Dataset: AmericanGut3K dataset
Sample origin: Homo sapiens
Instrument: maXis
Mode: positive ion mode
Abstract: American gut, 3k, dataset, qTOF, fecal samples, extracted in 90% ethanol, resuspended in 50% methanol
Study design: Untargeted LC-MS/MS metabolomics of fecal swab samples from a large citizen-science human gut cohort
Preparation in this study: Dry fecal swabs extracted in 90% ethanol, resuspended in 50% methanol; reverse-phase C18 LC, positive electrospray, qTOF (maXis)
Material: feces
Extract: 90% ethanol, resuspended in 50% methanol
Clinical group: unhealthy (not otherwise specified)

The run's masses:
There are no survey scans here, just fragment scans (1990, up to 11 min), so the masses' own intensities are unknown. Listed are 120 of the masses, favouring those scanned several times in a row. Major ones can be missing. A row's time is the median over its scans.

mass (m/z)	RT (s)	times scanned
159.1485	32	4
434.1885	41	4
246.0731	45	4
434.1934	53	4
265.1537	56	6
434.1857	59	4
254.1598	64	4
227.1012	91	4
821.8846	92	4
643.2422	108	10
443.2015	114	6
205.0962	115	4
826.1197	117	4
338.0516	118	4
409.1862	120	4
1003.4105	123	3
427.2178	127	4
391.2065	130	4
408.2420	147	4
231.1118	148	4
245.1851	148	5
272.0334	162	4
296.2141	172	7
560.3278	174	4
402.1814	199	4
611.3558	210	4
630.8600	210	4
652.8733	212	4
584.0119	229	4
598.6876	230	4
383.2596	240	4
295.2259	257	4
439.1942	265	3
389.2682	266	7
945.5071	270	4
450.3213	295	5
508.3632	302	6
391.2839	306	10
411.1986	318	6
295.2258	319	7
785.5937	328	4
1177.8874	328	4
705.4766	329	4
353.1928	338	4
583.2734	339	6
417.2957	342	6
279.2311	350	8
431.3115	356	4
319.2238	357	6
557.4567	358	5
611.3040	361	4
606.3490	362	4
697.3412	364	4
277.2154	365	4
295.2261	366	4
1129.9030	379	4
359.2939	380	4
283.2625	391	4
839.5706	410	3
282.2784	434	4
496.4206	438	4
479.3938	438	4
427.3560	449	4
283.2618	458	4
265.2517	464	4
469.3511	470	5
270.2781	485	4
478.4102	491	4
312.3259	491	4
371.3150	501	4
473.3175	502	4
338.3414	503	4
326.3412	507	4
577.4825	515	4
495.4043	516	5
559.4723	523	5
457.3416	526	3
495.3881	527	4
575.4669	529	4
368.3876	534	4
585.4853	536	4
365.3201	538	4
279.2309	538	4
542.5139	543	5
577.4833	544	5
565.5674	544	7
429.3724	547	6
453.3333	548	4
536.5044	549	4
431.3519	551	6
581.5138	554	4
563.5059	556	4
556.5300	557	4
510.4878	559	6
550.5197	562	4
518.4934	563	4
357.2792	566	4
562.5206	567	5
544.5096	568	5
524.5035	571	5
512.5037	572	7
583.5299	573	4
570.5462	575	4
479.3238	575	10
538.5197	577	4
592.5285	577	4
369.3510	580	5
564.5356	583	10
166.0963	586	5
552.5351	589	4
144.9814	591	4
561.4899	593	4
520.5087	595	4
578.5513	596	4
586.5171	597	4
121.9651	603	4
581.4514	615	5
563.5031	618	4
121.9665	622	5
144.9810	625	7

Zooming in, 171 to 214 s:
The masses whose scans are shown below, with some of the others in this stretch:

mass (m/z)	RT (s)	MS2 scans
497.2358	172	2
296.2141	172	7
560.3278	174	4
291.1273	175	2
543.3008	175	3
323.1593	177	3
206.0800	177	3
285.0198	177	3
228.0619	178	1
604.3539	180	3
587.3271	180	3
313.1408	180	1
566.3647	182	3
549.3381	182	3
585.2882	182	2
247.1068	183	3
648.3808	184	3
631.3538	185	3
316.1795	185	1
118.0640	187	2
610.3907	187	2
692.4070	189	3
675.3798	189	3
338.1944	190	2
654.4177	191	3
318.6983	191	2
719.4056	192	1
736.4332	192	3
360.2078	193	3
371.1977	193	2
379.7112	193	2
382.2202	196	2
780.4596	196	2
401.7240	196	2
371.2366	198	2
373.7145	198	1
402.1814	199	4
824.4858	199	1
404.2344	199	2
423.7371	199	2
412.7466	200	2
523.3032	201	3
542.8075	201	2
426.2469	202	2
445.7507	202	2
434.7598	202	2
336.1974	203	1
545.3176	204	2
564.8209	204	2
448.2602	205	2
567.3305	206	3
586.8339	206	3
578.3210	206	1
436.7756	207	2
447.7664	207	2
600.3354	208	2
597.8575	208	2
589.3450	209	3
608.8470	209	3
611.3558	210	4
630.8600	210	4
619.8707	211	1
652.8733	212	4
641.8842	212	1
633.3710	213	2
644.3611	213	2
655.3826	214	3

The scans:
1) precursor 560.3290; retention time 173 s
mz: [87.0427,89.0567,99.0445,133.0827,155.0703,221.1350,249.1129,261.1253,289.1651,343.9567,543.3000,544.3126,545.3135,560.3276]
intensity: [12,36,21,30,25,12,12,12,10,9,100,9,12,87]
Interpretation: Ion C24H50NO13+, likely [M+NH4]+ of C24H46O13; structure open. A better scan would help confirm this. (p = 0.91).
Fragment ions:
- m/z 560.3276 precursor
- m/z 543.3000 C24H47O13+
- m/z 261.1253 C19H17O+
- m/z 155.0703 C8H11O3+
- m/z 99.0445 C5H7O2+
- m/z 87.0427 C4H7O2+

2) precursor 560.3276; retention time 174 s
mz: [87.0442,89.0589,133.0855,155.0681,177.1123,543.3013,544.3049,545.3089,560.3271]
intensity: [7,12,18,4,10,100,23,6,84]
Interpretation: Ion formula probably C24H50NO13+. (p = 0.66).
Fragment ions:
- m/z 560.3271 precursor
- m/z 543.3013 C24H47O13+
- m/z 177.1123 C8H17O4+
- m/z 155.0681 C8H11O3+
- m/z 133.0855 C6H13O3+
- m/z 89.0589 C4H9O2+
- m/z 87.0442 C4H7O2+
Candidates for C24H46O13 [M+NH4]+, with the chance of each:
- OCCOCCOCCOCCOCCOC1COC2C(OCCOCCOCCOCCO)COC12 (in silico): 0.09
- OCCOCCOCCOCCOCCOC=COC=COCCOCCOCCOCCOCCO (in silico): 0.04
- O=C(O)CCCCC(=O)OCCOCCOCCOCCOCCOCCOCCOCCOCCO: 0.03
- not listed: 0.84

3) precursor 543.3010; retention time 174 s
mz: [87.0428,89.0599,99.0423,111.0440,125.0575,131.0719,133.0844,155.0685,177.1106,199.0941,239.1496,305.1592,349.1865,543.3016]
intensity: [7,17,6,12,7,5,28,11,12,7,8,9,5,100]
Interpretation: Appears at about the same time as scan 1, and the two masses fit one molecule, C24H46O13, as [M+NH4]+ there and [M+H]+ here. That would make the ion C24H47O13+.
Fragment ions:
- m/z 543.3016 precursor
- m/z 349.1865 C16H29O8+
- m/z 305.1592 C14H25O7+
- m/z 199.0941 C10H15O4+
- m/z 177.1106 C8H17O4+
- m/z 155.0685 C8H11O3+
- m/z 133.0844 C6H13O3+
- m/z 111.0440 C6H7O2+
- m/z 99.0423 C5H7O2+
- m/z 89.0599 C4H9O2+
- m/z 87.0428 C4H7O2+

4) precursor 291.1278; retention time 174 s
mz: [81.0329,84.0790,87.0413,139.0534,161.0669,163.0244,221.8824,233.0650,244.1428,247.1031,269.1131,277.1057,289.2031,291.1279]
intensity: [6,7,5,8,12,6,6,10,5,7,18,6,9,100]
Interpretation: By mass alone: 84.0790 C5H10N+. Commonly read as 84.0790 (lysine or pipecolate immonium), though other structures fit. No formula scored well. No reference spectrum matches.

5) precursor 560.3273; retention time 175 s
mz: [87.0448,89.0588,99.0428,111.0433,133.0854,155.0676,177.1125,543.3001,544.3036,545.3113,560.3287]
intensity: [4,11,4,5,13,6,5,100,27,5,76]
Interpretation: Ion C24H50NO13+, likely [M+NH4]+ of C24H46O13; structure open. (p = 0.95).
Fragment ions:
- m/z 560.3287 precursor
- m/z 543.3001 C24H47O13+
- m/z 177.1125 C8H17O4+
- m/z 133.0854 C6H13O3+
- m/z 111.0433 C6H7O2+
- m/z 99.0428 C5H7O2+
- m/z 89.0588 C4H9O2+
- m/z 87.0448 C4H7O2+

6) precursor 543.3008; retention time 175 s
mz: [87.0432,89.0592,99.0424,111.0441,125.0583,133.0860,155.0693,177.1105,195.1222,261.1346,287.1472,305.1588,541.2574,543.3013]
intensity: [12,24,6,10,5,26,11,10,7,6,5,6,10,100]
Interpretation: Comes out with scan 1, and together they fit one molecule, C24H46O13, as [M+NH4]+ there and [M+H]+ here. So this ion is probably C24H47O13+.
Fragment ions:
- m/z 543.3013 precursor
- m/z 305.1588 C14H25O7+
- m/z 287.1472 C14H23O6+
- m/z 195.1222 C8H19O5+
- m/z 177.1105 C8H17O4+
- m/z 155.0693 C8H11O3+
- m/z 133.0860 C6H13O3+
- m/z 125.0583 C7H9O2+
- m/z 111.0441 C6H7O2+
- m/z 99.0424 C5H7O2+
- m/z 89.0592 C4H9O2+
- m/z 87.0432 C4H7O2+

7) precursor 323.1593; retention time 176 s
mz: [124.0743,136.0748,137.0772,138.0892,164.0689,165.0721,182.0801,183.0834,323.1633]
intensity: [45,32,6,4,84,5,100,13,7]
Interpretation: Ion formula probably C16H23N2O5+. (p = 0.51).
Fragment ions:
- m/z 182.0801 C9H12NO3+
- m/z 164.0689 C9H10NO2+
- m/z 138.0892 C8H12NO+
- m/z 136.0748 C8H10NO+
- m/z 124.0743 C7H10NO+

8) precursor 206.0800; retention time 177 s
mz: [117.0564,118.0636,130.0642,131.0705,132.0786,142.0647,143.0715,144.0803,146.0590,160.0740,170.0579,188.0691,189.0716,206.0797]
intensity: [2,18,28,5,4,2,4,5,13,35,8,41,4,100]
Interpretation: Level 2: Indolelactic acid | C11H11NO3 | [M+H]+ | O=C(O)C(O)Cc1c[nH]c2ccccc12.
Fragment ions:
- m/z 206.0797 precursor
- m/z 188.0691 C11H10NO2+
- m/z 170.0579 C11H8NO+
- m/z 160.0740 C10H10NO+
- m/z 146.0590 C9H8NO+
- m/z 144.0803 C10H10N+
- m/z 142.0647 C10H8N+
- m/z 130.0642 C9H8N+ indolylmethyl (quinolinium)
- m/z 118.0636 C8H8N+ from *c1c[nH]c2ccccc12

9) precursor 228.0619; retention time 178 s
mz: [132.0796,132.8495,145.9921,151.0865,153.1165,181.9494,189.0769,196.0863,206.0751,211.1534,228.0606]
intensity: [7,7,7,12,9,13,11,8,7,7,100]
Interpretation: Comes out with scan 8, and the two masses fit one molecule, C11H11NO3, as [M+H]+ there and [M+Na]+ here. So this ion is probably C11H11NNaO3+.

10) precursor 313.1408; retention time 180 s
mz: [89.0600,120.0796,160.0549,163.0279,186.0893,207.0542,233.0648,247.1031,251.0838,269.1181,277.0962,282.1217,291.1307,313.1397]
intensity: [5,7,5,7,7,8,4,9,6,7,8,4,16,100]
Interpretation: By mass alone: 89.0600 C4H9O2+. Commonly read as 89.0600 (polyethylene glycol unit), though other structures fit. No formula scored well. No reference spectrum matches.

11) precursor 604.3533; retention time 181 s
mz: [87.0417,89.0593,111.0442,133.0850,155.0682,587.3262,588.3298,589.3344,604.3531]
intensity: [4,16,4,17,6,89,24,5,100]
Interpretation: Ion C26H54NO14+, likely [M+NH4]+ of C26H50O14; structure open. (p = 0.93).
Fragment ions:
- m/z 604.3531 precursor
- m/z 587.3262 C26H51O14+
- m/z 155.0682 C8H11O3+
- m/z 133.0850 C6H13O3+
- m/z 111.0442 C6H7O2+
- m/z 89.0593 C4H9O2+

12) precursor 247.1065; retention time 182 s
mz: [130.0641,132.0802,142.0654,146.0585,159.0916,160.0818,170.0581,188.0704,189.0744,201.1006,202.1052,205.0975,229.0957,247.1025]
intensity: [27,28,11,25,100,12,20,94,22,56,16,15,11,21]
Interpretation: C13H14N2O3, seen as [M+H]+. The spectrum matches N-Acetyltryptophan, CC(=O)NC(Cc1c[nH]c2ccccc12)C(=O)O (MSI level 2).
Fragment ions:
- m/z 229.0957 C13H13N2O2+
- m/z 205.0975 C11H13N2O2+
- m/z 201.1006 C12H13N2O+
- m/z 188.0704 C11H10NO2+ from *C(Cc1c[nH]c2ccccc12)C(=O)O
- m/z 170.0581 C11H8NO+
- m/z 159.0916 C10H11N2+ tryptophan immonium
- m/z 146.0585 C9H8NO+
- m/z 142.0654 C10H8N+
- m/z 132.0802 C9H10N+ from *Cc1c[nH]c2ccccc12
- m/z 130.0641 C9H8N+ indolylmethyl (quinolinium)

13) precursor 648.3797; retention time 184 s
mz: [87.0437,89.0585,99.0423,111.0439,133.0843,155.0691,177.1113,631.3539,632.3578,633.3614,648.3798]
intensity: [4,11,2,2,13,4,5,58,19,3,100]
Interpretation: Ion C28H58NO15+, likely [M+NH4]+ of C28H54O15; structure open. (p = 0.94).
Fragment ions:
- m/z 648.3798 precursor
- m/z 631.3539 C28H55O15+
- m/z 177.1113 C8H17O4+
- m/z 155.0691 C8H11O3+
- m/z 133.0843 C6H13O3+
- m/z 111.0439 C6H7O2+
- m/z 99.0423 C5H7O2+
- m/z 89.0585 C4H9O2+
- m/z 87.0437 C4H7O2+
Candidates for C28H54O15 [M+NH4]+, with the chance of each:
- OCCOCCOCCOCCOCCOCCOC1COC2C(OCCOCCOCCOCCOCCO)COC12 (in silico): 0.08
- O=C(O)CCCCC(=O)OCCOCCOCCOCCOCCOCCOCCOCCOCCOCCOCCO: 0.05
- not listed: 0.87

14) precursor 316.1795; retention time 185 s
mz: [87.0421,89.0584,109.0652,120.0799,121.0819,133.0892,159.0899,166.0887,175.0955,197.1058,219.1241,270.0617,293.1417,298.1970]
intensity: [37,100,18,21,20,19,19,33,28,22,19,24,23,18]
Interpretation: By mass alone: 120.0799 C8H10N+, 109.0652 C7H9O+, 89.0584 C4H9O2+. Commonly read as 120.0799 (phenylalanine immonium), 89.0584 (polyethylene glycol unit), though other structures fit. No formula scored well. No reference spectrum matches.

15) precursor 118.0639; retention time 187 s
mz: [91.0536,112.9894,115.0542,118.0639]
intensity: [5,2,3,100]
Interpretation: Ion formula probably C8H8N+. A better scan would help confirm this. (p = 0.89).
Fragment ions:
- m/z 118.0639 precursor
- m/z 91.0536 C7H7+

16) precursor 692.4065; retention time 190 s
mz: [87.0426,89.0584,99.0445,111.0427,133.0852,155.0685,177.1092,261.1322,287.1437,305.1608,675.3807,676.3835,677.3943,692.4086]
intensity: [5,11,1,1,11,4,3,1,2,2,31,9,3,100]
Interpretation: Ion C30H62NO16+, likely [M+NH4]+ of C30H58O16; structure open. (p = 0.91).
Fragment ions:
- m/z 692.4086 precursor
- m/z 675.3807 C30H59O16+
- m/z 287.1437 C21H19O+
- m/z 261.1322 C12H21O6+
- m/z 155.0685 C8H11O3+
- m/z 133.0852 C6H13O3+
- m/z 111.0427 C6H7O2+
- m/z 99.0445 C5H7O2+
- m/z 89.0584 C4H9O2+
- m/z 87.0426 C4H7O2+
Candidates for C30H58O16 [M+NH4]+, with the chance of each:
- OCCOCCOCCOCCOCCOCCOC1COC2C(OCCOCCOCCOCCOCCOCCO)COC12 (in silico): 0.08
- O=C(O)CCCCC(=O)OCCOCCOCCOCCOCCOCCOCCOCCOCCOCCOCCOCCO: 0.04
- O=C(CCCCC(=O)OCCOCCOCCOCCOCCOCCO)OCCOCCOCCOCCOCCOCCO (in silico): 0.03
- not listed: 0.85

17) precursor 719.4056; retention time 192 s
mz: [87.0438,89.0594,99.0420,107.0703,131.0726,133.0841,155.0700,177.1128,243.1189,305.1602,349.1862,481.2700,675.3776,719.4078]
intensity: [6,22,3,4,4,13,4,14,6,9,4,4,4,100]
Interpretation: By mass alone: 89.0594 C4H9O2+, 87.0438 C4H7O2+. Commonly read as 89.0594 (polyethylene glycol unit), though other structures fit. No formula scored well. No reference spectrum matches.

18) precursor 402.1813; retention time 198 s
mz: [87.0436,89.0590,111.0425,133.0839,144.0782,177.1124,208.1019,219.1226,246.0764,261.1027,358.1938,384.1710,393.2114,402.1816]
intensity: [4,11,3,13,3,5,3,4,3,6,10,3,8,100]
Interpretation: Tentatively moxifloxacin, COc1c(N2CC3CCCNC3C2)c(F)cc2c(=O)c(C(=O)O)cn(C3CC3)c12 (C21H24FN3O4, [M+H]+). (p = 0.53).
Fragment ions:
- m/z 402.1816 precursor
- m/z 384.1710 C21H23FN3O3+
- m/z 261.1027 C14H14FN2O2+
- m/z 246.0764 C13H12NO4+
- m/z 111.0425 C6H7O2+
- m/z 87.0436 C4H7O2+
Candidates for C21H24FN3O4 [M+H]+, with the chance of each:
- moxifloxacin, COc1c(N2CC3CCCNC3C2)c(F)cc2c(=O)c(C(=O)O)cn(C3CC3)c12: 0.53
- not listed: 0.47

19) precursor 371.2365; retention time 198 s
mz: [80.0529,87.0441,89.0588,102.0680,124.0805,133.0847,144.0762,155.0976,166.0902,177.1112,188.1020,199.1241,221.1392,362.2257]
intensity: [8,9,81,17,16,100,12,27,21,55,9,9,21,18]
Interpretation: By mass alone: 89.0588 C4H9O2+, 87.0441 C4H7O2+. Commonly read as 89.0588 (polyethylene glycol unit), though other structures fit. No formula scored well. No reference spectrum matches.

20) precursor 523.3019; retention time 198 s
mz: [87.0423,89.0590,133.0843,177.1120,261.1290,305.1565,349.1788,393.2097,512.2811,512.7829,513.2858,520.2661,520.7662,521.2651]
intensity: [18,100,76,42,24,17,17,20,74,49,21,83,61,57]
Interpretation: By mass alone: 89.0590 C4H9O2+, 87.0423 C4H7O2+. Commonly read as 89.0590 (polyethylene glycol unit), though other structures fit. No formula scored well. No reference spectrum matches.

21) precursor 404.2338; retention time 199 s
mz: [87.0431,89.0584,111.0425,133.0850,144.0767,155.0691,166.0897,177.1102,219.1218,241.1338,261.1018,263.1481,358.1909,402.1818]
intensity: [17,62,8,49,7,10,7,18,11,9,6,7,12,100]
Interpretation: Precursor loses C2H6O to 358.1909. By mass alone: 89.0584 C4H9O2+, 87.0431 C4H7O2+. Commonly read as 89.0584 (polyethylene glycol unit), though other structures fit. No formula scored well. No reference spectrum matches.

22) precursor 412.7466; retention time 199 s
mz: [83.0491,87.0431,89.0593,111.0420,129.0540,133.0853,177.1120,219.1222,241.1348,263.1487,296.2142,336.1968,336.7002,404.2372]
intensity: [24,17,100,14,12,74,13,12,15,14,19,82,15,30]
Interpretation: By mass alone: 89.0593 C4H9O2+, 87.0431 C4H7O2+. Commonly read as 89.0593 (polyethylene glycol unit), though other structures fit. No formula scored well. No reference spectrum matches.

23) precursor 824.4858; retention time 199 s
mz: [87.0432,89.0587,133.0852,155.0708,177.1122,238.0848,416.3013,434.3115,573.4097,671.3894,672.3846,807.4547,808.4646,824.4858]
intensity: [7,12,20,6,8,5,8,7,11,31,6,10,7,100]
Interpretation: Precursor loses NH3 to 807.4547. By mass alone: 89.0587 C4H9O2+, 87.0432 C4H7O2+. Commonly read as 89.0587 (polyethylene glycol unit), though other structures fit. No formula scored well. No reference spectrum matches.

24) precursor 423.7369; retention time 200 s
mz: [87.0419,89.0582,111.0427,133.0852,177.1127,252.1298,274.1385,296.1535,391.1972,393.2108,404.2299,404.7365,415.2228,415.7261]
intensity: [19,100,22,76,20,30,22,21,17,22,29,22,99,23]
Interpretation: By mass alone: 89.0582 C4H9O2+. Commonly read as 89.0582 (polyethylene glycol unit), though other structures fit. No formula scored well. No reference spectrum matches.

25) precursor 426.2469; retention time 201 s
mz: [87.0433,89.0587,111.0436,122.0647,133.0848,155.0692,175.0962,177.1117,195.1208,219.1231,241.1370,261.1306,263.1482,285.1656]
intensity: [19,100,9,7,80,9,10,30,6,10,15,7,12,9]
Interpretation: By mass alone: 89.0587 C4H9O2+, 87.0433 C4H7O2+. Commonly read as 89.0587 (polyethylene glycol unit), though other structures fit. No formula scored well. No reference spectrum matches.

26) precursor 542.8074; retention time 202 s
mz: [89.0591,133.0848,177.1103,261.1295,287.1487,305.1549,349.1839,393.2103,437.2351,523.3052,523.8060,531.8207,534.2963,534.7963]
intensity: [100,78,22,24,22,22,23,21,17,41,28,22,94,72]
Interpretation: By mass alone: 89.0591 C4H9O2+. Commonly read as 89.0591 (polyethylene glycol unit), though other structures fit. No formula scored well. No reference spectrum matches.

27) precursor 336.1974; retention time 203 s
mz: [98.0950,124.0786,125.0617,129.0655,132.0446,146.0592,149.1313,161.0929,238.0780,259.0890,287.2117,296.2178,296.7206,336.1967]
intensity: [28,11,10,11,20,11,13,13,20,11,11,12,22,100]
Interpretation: By mass alone: 149.1313 C11H17+, 98.0950 C6H12N+. No formula scored well. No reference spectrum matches.

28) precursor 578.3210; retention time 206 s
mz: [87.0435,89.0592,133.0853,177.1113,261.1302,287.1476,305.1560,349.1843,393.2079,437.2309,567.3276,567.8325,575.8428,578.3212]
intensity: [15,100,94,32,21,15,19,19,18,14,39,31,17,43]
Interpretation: By mass alone: 89.0592 C4H9O2+, 87.0435 C4H7O2+. Commonly read as 89.0592 (polyethylene glycol unit), though other structures fit. No formula scored well. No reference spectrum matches.

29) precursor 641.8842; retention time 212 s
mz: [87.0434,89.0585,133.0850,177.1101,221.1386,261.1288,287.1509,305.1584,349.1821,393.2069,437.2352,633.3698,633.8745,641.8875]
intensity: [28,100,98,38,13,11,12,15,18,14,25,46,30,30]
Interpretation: By mass alone: 89.0585 C4H9O2+, 87.0434 C4H7O2+. Commonly read as 89.0585 (polyethylene glycol unit), though other structures fit. No formula scored well. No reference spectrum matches.

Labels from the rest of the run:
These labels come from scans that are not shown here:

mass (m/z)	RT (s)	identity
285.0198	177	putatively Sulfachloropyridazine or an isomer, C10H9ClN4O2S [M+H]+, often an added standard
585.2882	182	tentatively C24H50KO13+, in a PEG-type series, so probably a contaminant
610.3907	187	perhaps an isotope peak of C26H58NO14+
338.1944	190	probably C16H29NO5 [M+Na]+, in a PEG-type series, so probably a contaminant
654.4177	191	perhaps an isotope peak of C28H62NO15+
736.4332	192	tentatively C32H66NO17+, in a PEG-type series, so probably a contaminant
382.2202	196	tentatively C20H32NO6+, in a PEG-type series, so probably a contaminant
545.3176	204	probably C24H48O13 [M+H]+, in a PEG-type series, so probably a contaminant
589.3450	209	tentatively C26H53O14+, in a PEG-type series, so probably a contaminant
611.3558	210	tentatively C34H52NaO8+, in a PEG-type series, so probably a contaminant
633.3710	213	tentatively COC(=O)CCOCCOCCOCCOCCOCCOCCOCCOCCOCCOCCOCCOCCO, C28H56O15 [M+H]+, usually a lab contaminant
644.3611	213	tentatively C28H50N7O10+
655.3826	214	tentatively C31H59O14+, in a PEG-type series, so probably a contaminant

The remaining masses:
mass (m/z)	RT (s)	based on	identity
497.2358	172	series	likely an ethoxylated polymer, in a series 44.026 Da apart in neutral mass
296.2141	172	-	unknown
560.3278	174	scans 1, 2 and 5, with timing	probably [M+NH4]+ of the molecule that gives 543.3008 (C24H46O13)
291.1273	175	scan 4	unknown
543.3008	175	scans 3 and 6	probably C24H46O13 [M+H]+
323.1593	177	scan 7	tentatively C16H23N2O5+
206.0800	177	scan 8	putatively Indolelactic acid, C11H11NO3 [M+H]+
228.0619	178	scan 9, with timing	probably [M+Na]+ of the molecule that gives 206.0800 (putatively Indolelactic acid)
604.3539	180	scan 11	probably C26H50O14 [M+NH4]+, in a PEG-type series, so probably a contaminant
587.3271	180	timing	probably [M+H]+ of the molecule that gives 604.3539 (C26H50O14), in a PEG-type series, so probably a contaminant
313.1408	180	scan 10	unknown
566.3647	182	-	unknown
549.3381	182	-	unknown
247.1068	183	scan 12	putatively N-Acetyltryptophan, C13H14N2O3 [M+H]+
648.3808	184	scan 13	probably C28H54O15 [M+NH4]+, in a PEG-type series, so probably a contaminant
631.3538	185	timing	probably [M+H]+ of the molecule that gives 648.3808 (C28H54O15), in a PEG-type series, so probably a contaminant
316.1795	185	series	likely an ethoxylated polymer, in a series 44.026 Da apart in neutral mass
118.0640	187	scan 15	tentatively C8H8N+
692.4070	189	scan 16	probably C30H58O16 [M+NH4]+, in a PEG-type series, so probably a contaminant
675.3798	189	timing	probably [M+H]+ of the molecule that gives 692.4070 (C30H58O16), in a PEG-type series, so probably a contaminant
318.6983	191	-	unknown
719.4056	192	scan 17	unknown
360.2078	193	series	likely an ethoxylated polymer, in a series 44.026 Da apart in neutral mass
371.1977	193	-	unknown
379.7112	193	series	likely an ethoxylated polymer, in a series 44.026 Da apart in neutral mass
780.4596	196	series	likely an ethoxylated polymer, in a series 44.026 Da apart in neutral mass
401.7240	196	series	likely an ethoxylated polymer, in a series 44.026 Da apart in neutral mass
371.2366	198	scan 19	unknown
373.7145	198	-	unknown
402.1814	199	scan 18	tentatively moxifloxacin, C21H24FN3O4 [M+H]+
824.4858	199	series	likely an ethoxylated polymer, in a series 44.026 Da apart in neutral mass
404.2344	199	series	likely an ethoxylated polymer, in a series 44.026 Da apart in neutral mass
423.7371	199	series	likely an ethoxylated polymer, in a series 44.026 Da apart in neutral mass
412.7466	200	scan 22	unknown
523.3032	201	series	likely an ethoxylated polymer, in a series 44.026 Da apart in neutral mass
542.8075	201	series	likely an ethoxylated polymer, in a series 44.026 Da apart in neutral mass
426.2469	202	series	likely an ethoxylated polymer, in a series 44.026 Da apart in neutral mass
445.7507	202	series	likely an ethoxylated polymer, in a series 44.026 Da apart in neutral mass
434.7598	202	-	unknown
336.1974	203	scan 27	unknown
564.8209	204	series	likely an ethoxylated polymer, in a series 44.026 Da apart in neutral mass
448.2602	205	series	likely an ethoxylated polymer, in a series 44.026 Da apart in neutral mass
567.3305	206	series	likely an ethoxylated polymer, in a series 44.026 Da apart in neutral mass
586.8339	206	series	likely an ethoxylated polymer, in a series 44.026 Da apart in neutral mass
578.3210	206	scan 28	unknown
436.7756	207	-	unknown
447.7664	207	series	likely an ethoxylated polymer, in a series 44.026 Da apart in neutral mass
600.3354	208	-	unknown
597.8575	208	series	likely an ethoxylated polymer, in a series 44.026 Da apart in neutral mass
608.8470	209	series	likely an ethoxylated polymer, in a series 44.026 Da apart in neutral mass
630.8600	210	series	likely an ethoxylated polymer, in a series 44.026 Da apart in neutral mass
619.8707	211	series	likely an ethoxylated polymer, in a series 44.026 Da apart in neutral mass
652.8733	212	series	likely an ethoxylated polymer, in a series 44.026 Da apart in neutral mass
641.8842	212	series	likely an ethoxylated polymer, in a series 44.026 Da apart in neutral mass

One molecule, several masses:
- At 175 s, 2 masses probably come from one molecule, C24H46O13: 543.3008 [M+H]+ and 560.3278 [M+NH4]+.
- At 177 s, 2 masses probably come from one molecule, putatively Indolelactic acid (C11H11NO3): 206.0800 [M+H]+ and 228.0619 [M+Na]+.
- At 180 s, 2 masses probably come from one molecule, C26H50O14, in a PEG-type series, so probably a contaminant: 604.3539 [M+NH4]+ and 587.3271 [M+H]+.
- At 184 s, 2 masses probably come from one molecule, C28H54O15, in a PEG-type series, so probably a contaminant: 648.3808 [M+NH4]+ and 631.3538 [M+H]+.
- At 189 s, 2 masses probably come from one molecule, C30H58O16, in a PEG-type series, so probably a contaminant: 692.4070 [M+NH4]+ and 675.3798 [M+H]+.